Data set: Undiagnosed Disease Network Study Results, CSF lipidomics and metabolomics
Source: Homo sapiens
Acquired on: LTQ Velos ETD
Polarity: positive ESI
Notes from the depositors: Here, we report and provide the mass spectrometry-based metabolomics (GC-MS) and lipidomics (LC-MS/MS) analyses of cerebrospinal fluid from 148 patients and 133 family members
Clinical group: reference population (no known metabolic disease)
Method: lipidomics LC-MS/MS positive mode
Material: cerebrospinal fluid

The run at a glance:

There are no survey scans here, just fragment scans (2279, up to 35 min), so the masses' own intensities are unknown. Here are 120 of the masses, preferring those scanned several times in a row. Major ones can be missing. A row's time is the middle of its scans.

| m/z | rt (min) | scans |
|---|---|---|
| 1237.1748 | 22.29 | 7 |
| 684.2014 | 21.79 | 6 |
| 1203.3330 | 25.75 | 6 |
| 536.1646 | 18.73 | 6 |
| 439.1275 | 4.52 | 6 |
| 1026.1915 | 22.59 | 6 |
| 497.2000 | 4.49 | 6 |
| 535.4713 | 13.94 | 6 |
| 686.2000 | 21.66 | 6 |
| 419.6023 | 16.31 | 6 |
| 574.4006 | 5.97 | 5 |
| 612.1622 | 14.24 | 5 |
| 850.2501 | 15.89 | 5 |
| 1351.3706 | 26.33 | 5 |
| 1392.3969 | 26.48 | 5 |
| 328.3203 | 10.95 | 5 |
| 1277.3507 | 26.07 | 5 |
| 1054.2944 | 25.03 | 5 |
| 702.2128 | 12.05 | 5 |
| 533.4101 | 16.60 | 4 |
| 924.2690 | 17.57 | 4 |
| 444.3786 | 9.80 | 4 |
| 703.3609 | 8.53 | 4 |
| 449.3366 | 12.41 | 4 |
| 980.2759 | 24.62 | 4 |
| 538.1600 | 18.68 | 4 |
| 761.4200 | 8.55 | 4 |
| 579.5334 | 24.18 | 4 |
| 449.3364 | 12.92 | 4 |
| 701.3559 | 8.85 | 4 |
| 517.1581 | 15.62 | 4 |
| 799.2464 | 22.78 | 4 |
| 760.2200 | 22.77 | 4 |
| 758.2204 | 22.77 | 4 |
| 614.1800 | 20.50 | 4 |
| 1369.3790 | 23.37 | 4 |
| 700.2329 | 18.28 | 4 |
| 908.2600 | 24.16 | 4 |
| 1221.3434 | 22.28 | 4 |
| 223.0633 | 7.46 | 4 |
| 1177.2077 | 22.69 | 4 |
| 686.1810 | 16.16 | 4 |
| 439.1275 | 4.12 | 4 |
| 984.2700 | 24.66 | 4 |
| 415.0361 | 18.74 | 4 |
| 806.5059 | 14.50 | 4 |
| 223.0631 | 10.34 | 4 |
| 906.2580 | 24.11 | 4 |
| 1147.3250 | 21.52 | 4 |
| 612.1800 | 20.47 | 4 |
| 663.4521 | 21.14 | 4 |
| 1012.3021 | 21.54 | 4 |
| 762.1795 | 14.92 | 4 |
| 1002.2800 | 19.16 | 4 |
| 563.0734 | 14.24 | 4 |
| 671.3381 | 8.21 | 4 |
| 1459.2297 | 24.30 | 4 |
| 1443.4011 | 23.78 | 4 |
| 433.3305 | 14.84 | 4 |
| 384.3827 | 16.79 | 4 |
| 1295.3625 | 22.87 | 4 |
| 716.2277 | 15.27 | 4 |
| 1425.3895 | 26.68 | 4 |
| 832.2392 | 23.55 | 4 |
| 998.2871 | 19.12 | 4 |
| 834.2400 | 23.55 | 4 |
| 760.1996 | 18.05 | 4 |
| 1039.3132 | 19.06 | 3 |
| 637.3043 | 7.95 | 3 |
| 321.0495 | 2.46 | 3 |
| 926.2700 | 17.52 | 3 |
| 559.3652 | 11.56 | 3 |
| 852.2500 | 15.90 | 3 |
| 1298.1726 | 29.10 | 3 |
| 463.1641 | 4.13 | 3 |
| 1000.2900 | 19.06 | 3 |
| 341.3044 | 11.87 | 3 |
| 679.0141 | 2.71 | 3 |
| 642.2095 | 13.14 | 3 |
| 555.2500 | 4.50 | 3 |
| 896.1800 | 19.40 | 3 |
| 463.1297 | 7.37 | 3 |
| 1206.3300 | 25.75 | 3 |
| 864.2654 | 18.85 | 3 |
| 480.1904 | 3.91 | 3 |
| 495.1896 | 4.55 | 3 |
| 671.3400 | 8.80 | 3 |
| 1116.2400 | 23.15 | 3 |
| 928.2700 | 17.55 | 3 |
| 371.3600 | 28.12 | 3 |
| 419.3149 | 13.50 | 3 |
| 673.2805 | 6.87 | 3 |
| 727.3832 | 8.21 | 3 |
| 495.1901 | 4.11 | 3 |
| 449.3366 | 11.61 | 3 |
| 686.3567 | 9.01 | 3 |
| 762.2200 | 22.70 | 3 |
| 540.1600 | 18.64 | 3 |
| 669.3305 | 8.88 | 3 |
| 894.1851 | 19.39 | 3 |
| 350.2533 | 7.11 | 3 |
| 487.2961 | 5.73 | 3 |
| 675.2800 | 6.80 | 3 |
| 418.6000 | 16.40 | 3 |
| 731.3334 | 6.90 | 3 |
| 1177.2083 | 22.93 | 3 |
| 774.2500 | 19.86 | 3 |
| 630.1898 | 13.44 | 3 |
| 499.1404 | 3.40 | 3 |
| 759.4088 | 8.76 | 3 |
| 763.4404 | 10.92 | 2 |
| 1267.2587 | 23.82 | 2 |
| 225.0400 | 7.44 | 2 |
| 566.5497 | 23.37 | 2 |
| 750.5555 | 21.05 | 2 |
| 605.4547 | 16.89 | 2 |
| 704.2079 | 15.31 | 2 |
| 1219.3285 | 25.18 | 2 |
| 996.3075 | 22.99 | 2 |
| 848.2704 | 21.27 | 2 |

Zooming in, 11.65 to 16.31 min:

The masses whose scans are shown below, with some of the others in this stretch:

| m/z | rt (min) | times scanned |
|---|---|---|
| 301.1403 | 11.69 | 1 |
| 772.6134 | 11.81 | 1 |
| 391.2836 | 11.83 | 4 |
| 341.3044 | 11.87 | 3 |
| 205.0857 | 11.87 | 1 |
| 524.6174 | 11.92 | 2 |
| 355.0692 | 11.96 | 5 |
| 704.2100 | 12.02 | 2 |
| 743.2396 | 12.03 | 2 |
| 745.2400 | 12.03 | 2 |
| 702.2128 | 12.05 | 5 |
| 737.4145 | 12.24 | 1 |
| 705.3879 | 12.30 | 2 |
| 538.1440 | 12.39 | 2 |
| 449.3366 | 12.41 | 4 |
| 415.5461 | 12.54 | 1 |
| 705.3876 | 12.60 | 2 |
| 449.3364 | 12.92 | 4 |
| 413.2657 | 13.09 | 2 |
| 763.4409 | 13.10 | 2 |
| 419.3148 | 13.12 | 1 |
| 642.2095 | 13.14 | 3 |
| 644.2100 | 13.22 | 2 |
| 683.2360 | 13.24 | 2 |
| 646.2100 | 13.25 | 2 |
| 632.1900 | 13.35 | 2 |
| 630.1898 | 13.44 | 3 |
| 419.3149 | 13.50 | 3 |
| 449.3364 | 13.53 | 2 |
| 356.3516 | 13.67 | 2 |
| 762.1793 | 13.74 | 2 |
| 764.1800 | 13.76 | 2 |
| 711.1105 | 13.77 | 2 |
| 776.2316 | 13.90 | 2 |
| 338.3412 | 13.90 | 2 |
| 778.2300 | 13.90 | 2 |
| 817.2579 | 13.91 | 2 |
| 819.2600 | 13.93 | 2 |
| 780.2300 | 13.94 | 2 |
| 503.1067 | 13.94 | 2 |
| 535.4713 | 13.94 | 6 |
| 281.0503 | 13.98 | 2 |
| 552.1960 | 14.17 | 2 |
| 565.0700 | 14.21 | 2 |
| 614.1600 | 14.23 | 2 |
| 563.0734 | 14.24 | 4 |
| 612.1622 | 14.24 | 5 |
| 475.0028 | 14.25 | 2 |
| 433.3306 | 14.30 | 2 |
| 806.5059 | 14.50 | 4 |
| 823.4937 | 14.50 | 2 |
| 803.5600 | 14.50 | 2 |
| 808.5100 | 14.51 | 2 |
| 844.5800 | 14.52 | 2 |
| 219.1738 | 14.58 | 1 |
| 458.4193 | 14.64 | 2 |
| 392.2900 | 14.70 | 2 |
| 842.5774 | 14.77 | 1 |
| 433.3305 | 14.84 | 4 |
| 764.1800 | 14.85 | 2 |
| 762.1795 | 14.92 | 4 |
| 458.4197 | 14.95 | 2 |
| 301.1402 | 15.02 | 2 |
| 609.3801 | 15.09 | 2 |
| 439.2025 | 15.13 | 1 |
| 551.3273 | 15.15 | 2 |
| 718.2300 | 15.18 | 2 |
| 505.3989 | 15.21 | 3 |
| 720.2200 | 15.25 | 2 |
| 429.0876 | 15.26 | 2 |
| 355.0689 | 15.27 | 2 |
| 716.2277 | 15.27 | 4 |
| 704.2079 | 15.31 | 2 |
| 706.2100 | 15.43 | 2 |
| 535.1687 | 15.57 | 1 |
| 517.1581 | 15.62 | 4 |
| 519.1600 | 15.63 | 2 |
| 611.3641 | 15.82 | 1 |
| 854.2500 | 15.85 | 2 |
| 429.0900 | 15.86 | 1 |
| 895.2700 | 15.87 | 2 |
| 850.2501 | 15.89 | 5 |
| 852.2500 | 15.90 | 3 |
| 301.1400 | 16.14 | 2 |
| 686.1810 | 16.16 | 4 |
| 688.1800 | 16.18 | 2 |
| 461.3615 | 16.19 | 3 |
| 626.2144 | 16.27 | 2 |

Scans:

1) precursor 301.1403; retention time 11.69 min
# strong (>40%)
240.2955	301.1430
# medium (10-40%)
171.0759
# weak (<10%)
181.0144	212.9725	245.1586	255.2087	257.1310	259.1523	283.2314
The ion is C16H22NaO4+. This ion alone may not settle the call.

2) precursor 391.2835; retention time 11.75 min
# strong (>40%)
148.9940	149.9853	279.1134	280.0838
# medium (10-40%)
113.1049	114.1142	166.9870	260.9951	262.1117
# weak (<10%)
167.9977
The ion is C24H39O4+. A better scan would help confirm this. Much of the strong signal is not assigned to this ion.

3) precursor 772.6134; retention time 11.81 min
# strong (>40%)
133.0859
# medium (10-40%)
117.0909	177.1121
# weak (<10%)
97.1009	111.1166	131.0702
Tentatively CCCCCCCCCCCCCCCCCCOCCOCCOCCOCCOCCOCCOCCOCCOCCOCCOCCO or a related isomer (C40H82O12, [M+NH4]+). Class: Organooxygen compounds.
Peak assignments:
  97.1009 = C7H13+
  111.1166 = C8H15+
  117.0909 = C6H13O2+
  131.0702 = C6H11O3+
  133.0859 = C6H13O3+
  177.1121 = C8H17O4+

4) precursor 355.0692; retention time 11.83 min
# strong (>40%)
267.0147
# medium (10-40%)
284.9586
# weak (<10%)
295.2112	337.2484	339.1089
Likely siloxane background ion. A better scan would help confirm this.

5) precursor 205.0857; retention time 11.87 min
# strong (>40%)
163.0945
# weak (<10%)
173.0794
Ion formula probably C12H13O3+. A better scan would help confirm this. Much of the strong signal is not assigned to this ion.

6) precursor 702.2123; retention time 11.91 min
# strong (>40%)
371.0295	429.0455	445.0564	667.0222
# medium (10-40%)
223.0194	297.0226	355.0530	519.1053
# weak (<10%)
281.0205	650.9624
Likely siloxane background ion. A better scan would help confirm this.

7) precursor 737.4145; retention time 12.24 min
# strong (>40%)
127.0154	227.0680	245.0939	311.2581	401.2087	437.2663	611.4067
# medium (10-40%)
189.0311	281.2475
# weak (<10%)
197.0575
Candidate ion formulas, none certain: C45H57N2O7+, score 0.15. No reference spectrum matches.

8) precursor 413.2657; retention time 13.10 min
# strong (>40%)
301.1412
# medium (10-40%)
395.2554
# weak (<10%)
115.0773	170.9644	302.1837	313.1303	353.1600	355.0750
C24H38NaO4+; most likely C24H38O4 as [M+Na]+. No structure assigned. Class: Benzene and substituted derivatives.
Peak assignments:
  301.1412 = C16H22NaO4+
  395.2554 = C24H36NaO3+ (H2O lost)

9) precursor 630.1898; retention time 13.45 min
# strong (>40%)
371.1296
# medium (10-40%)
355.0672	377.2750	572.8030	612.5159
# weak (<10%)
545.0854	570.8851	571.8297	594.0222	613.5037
Likely siloxane background ion. A better scan would help confirm this.

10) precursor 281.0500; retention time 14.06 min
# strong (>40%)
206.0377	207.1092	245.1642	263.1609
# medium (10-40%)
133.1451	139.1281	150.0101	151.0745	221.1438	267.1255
No formula scored well. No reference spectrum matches.

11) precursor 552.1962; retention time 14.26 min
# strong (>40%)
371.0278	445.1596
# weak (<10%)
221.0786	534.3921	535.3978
Likely siloxane background ion. A better scan would help confirm this.

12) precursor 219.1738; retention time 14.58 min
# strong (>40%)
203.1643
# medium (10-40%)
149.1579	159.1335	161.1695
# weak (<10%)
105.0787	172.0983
Ion formula probably C15H23O+. A better scan would help confirm this. Much of the strong signal is not assigned to this ion.

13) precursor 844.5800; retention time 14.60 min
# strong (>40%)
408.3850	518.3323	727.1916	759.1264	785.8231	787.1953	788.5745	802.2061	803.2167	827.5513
Ion formula probably C49H83NO8P+. A better scan would help confirm this.

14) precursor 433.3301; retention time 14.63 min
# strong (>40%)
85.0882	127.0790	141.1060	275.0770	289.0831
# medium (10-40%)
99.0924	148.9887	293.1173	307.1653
Ion formula probably C27H45O4+. A better scan would help confirm this. Much of the strong signal is not assigned to this ion.

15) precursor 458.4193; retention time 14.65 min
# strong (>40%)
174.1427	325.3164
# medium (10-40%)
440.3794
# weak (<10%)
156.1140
Ion formula probably C27H56NO4+. A better scan would help confirm this.

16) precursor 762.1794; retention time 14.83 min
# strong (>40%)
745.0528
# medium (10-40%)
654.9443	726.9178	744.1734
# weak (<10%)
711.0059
Likely siloxane background ion. A better scan would help confirm this.

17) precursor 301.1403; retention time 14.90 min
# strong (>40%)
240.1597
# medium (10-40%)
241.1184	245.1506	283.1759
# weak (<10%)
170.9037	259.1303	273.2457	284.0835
Ion formula probably C16H22NaO4+. A better scan would help confirm this.

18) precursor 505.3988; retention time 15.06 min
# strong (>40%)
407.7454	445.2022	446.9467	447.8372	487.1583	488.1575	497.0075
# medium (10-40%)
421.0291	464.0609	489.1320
Ion formula probably C30H53N2O4+. A better scan would help confirm this. Much of the strong signal is not assigned to this ion.

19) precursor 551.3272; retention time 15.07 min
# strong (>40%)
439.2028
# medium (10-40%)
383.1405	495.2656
Tentatively bis(2,4-ditert-butylphenyl) phenyl phosphate, CC(C)(C)c1ccc(OP(=O)(Oc2ccccc2)Oc2ccc(C(C)(C)C)cc2C(C)(C)C)c(C(C)(C)C)c1 (C34H47O4P, [M+H]+). Class: Organic phosphoric acids and derivatives.
Ranked candidates for C34H47O4P [M+H]+:
  bis(2,4-ditert-butylphenyl) phenyl phosphate, CC(C)(C)c1ccc(OP(=O)(Oc2ccccc2)Oc2ccc(C(C)(C)C)cc2C(C)(C)C)c(C(C)(C)C)c1 0.55
  something else 0.45
Peak assignments:
  383.1405 = C22H24O4P+
  439.2028 = C26H32O4P+
  495.2656 = C30H40O4P+ (C4H8 lost)

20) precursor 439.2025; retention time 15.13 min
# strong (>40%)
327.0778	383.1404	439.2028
C26H32O4P+; most likely C26H31O4P as [M+H]+. No structure assigned.
Peak assignments:
  327.0778 = C18H16O4P+
  383.1404 = C22H24O4P+ (C4H8 lost)
  439.2028 = C26H32O4P+ precursor

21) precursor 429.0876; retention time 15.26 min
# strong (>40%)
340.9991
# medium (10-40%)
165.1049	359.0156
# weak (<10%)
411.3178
Likely siloxane background ion. A better scan would help confirm this.

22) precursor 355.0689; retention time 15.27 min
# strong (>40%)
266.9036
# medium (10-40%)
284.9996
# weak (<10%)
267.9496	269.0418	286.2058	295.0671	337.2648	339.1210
Likely siloxane background ion. A better scan would help confirm this.

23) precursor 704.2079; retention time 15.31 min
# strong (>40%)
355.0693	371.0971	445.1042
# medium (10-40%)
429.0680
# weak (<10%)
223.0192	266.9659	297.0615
Likely siloxane background ion. A better scan would help confirm this.

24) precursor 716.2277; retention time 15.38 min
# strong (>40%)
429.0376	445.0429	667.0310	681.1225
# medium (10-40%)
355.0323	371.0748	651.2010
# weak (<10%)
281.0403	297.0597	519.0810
Likely siloxane background ion. A better scan would help confirm this.

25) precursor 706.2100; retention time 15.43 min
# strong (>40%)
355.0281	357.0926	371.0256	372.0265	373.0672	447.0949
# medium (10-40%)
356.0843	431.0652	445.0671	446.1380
Likely siloxane background ion. A better scan would help confirm this.

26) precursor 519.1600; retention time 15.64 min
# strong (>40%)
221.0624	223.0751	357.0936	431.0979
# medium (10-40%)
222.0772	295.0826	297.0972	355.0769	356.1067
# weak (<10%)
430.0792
Likely siloxane background ion. A better scan would help confirm this.

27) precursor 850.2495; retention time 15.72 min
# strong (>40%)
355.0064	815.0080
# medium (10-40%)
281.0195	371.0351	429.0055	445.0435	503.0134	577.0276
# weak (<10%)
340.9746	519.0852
Likely siloxane background ion. A better scan would help confirm this.

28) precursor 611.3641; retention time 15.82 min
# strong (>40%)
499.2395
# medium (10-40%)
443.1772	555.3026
Ion formula probably C40H52O3P+.
Ranked candidates for C40H51O3P [M+H]+:
  CC(C)(C)c1ccc(OP(Oc2ccc(-c3ccccc3)cc2)Oc2ccc(C(C)(C)C)cc2C(C)(C)C)c(C(C)(C)C)c1 (in silico) 0.10
  something else 0.90
Peak assignments:
  443.1772 = C28H28O3P+
  499.2395 = C32H36O3P+
  555.3026 = C36H44O3P+ (C4H8 lost)

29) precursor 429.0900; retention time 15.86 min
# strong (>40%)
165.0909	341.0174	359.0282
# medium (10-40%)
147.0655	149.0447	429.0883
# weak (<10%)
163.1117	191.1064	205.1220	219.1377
Likely siloxane background ion.

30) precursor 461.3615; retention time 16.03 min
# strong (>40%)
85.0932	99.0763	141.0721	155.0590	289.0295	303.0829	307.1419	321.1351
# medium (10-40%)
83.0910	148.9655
The ion is C29H49O4+. A better scan would help confirm this. Much of the strong signal is not assigned to this ion.

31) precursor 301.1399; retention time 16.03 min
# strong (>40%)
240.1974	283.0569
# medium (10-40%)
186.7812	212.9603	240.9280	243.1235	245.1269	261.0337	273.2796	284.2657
The ion is C16H22NaO4+. This ion alone may not settle the call.

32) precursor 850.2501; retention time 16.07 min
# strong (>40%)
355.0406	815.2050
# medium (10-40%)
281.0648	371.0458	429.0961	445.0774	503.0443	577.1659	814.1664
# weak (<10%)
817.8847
Likely siloxane background ion. A better scan would help confirm this.

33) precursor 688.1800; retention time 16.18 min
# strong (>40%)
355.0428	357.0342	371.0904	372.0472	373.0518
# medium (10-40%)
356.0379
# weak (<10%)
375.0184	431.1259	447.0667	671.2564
Likely siloxane background ion. A better scan would help confirm this.

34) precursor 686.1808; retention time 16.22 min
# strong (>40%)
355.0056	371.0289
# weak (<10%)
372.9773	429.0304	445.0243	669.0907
Likely siloxane background ion. A better scan would help confirm this.

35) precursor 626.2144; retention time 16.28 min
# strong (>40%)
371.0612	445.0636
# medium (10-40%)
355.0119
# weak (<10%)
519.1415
Likely siloxane background ion. A better scan would help confirm this.

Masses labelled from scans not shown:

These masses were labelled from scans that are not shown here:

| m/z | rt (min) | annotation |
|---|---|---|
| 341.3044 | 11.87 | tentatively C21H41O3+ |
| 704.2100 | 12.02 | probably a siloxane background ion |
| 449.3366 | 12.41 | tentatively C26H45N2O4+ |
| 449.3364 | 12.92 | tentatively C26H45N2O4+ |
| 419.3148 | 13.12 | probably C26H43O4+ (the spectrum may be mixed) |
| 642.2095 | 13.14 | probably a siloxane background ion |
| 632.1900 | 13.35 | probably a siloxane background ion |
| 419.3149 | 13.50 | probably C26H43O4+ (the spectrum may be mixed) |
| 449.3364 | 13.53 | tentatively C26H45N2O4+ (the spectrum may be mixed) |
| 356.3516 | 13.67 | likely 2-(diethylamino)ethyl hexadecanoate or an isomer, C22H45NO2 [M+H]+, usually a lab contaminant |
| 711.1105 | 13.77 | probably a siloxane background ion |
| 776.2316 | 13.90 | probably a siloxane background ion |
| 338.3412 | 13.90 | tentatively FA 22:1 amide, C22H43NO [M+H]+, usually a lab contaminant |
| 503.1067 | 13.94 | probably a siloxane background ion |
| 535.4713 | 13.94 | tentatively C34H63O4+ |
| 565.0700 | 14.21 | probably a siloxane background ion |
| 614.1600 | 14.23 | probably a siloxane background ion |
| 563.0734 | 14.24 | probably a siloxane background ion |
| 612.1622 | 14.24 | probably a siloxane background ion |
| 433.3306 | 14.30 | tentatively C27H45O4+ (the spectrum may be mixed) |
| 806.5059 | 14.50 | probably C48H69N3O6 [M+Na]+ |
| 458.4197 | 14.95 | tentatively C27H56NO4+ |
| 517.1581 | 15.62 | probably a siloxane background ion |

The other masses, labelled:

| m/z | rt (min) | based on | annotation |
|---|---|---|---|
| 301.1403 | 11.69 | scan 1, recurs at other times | probably C16H22NaO4+ (perhaps background, or a peak's tail) |
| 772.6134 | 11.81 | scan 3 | tentatively CCCCCCCCCCCCCCCCCCOCCOCCOCCOCCOCCOCCOCCOCCOCCOCCOCCO or an isomer, C40H82O12 [M+NH4]+, usually a lab contaminant |
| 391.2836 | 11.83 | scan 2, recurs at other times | probably C24H39O4+ (the spectrum may be mixed) (perhaps background, or a peak's tail) |
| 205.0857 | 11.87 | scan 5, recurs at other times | tentatively C12H13O3+ (the spectrum may be mixed) (perhaps background, or a peak's tail) |
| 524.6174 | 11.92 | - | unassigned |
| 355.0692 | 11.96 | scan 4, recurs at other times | probably a siloxane background ion (perhaps background, or a peak's tail) |
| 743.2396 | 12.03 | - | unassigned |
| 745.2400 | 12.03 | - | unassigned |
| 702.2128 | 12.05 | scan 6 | probably a siloxane background ion |
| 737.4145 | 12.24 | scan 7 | unassigned |
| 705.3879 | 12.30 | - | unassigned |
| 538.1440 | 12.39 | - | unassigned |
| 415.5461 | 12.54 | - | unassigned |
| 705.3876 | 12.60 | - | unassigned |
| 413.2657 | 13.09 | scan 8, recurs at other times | probably C24H38O4 [M+Na]+ (perhaps background, or a peak's tail) |
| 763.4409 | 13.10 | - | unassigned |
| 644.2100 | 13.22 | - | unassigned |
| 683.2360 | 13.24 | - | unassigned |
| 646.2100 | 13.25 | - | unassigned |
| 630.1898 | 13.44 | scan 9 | probably a siloxane background ion |
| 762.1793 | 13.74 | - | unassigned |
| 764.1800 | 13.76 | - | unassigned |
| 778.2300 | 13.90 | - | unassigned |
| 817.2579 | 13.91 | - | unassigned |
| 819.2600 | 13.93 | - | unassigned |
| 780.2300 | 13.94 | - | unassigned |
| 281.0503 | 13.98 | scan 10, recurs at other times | unassigned (perhaps background, or a peak's tail) |
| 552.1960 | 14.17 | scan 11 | probably a siloxane background ion |
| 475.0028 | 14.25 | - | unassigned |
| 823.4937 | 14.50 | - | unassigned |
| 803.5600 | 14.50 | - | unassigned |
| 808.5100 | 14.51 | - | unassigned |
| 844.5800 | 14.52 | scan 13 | tentatively C49H83NO8P+ |
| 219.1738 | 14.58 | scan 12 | tentatively C15H23O+ (the spectrum may be mixed) |
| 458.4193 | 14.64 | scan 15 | tentatively C27H56NO4+ |
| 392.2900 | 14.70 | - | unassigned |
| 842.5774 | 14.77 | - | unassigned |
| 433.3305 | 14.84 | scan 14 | tentatively C27H45O4+ (the spectrum may be mixed) |
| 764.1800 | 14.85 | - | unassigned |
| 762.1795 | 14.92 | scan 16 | probably a siloxane background ion |
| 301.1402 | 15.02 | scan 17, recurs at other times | tentatively C16H22NaO4+ (perhaps background, or a peak's tail) |
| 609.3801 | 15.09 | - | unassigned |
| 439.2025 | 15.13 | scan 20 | probably C26H31O4P [M+H]+ |
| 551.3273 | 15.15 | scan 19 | tentatively bis(2,4-ditert-butylphenyl) phenyl phosphate, C34H47O4P [M+H]+, usually a lab contaminant |
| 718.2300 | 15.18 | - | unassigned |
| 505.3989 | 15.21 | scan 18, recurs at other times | tentatively C30H53N2O4+ (the spectrum may be mixed) (perhaps background, or a peak's tail) |
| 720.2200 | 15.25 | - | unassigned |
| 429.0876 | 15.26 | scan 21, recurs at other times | probably a siloxane background ion (perhaps background, or a peak's tail) |
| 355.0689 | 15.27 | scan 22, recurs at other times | probably a siloxane background ion (perhaps background, or a peak's tail) |
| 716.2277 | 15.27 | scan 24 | probably a siloxane background ion |
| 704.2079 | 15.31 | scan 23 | probably a siloxane background ion |
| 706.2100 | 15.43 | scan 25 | probably a siloxane background ion |
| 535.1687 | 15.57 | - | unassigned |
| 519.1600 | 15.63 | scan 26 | probably a siloxane background ion |
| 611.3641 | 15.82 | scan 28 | tentatively C40H52O3P+ |
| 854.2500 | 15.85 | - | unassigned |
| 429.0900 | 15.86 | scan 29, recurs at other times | probably a siloxane background ion (perhaps background, or a peak's tail) |
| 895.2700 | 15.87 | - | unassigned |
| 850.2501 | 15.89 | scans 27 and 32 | probably a siloxane background ion |
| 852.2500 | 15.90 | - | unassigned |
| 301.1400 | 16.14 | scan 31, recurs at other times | probably C16H22NaO4+ (perhaps background, or a peak's tail) |
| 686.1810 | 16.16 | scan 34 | probably a siloxane background ion |
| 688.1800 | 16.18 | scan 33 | probably a siloxane background ion |
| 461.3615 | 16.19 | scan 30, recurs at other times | probably C29H49O4+ (the spectrum may be mixed) (perhaps background, or a peak's tail) |
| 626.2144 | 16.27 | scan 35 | probably a siloxane background ion |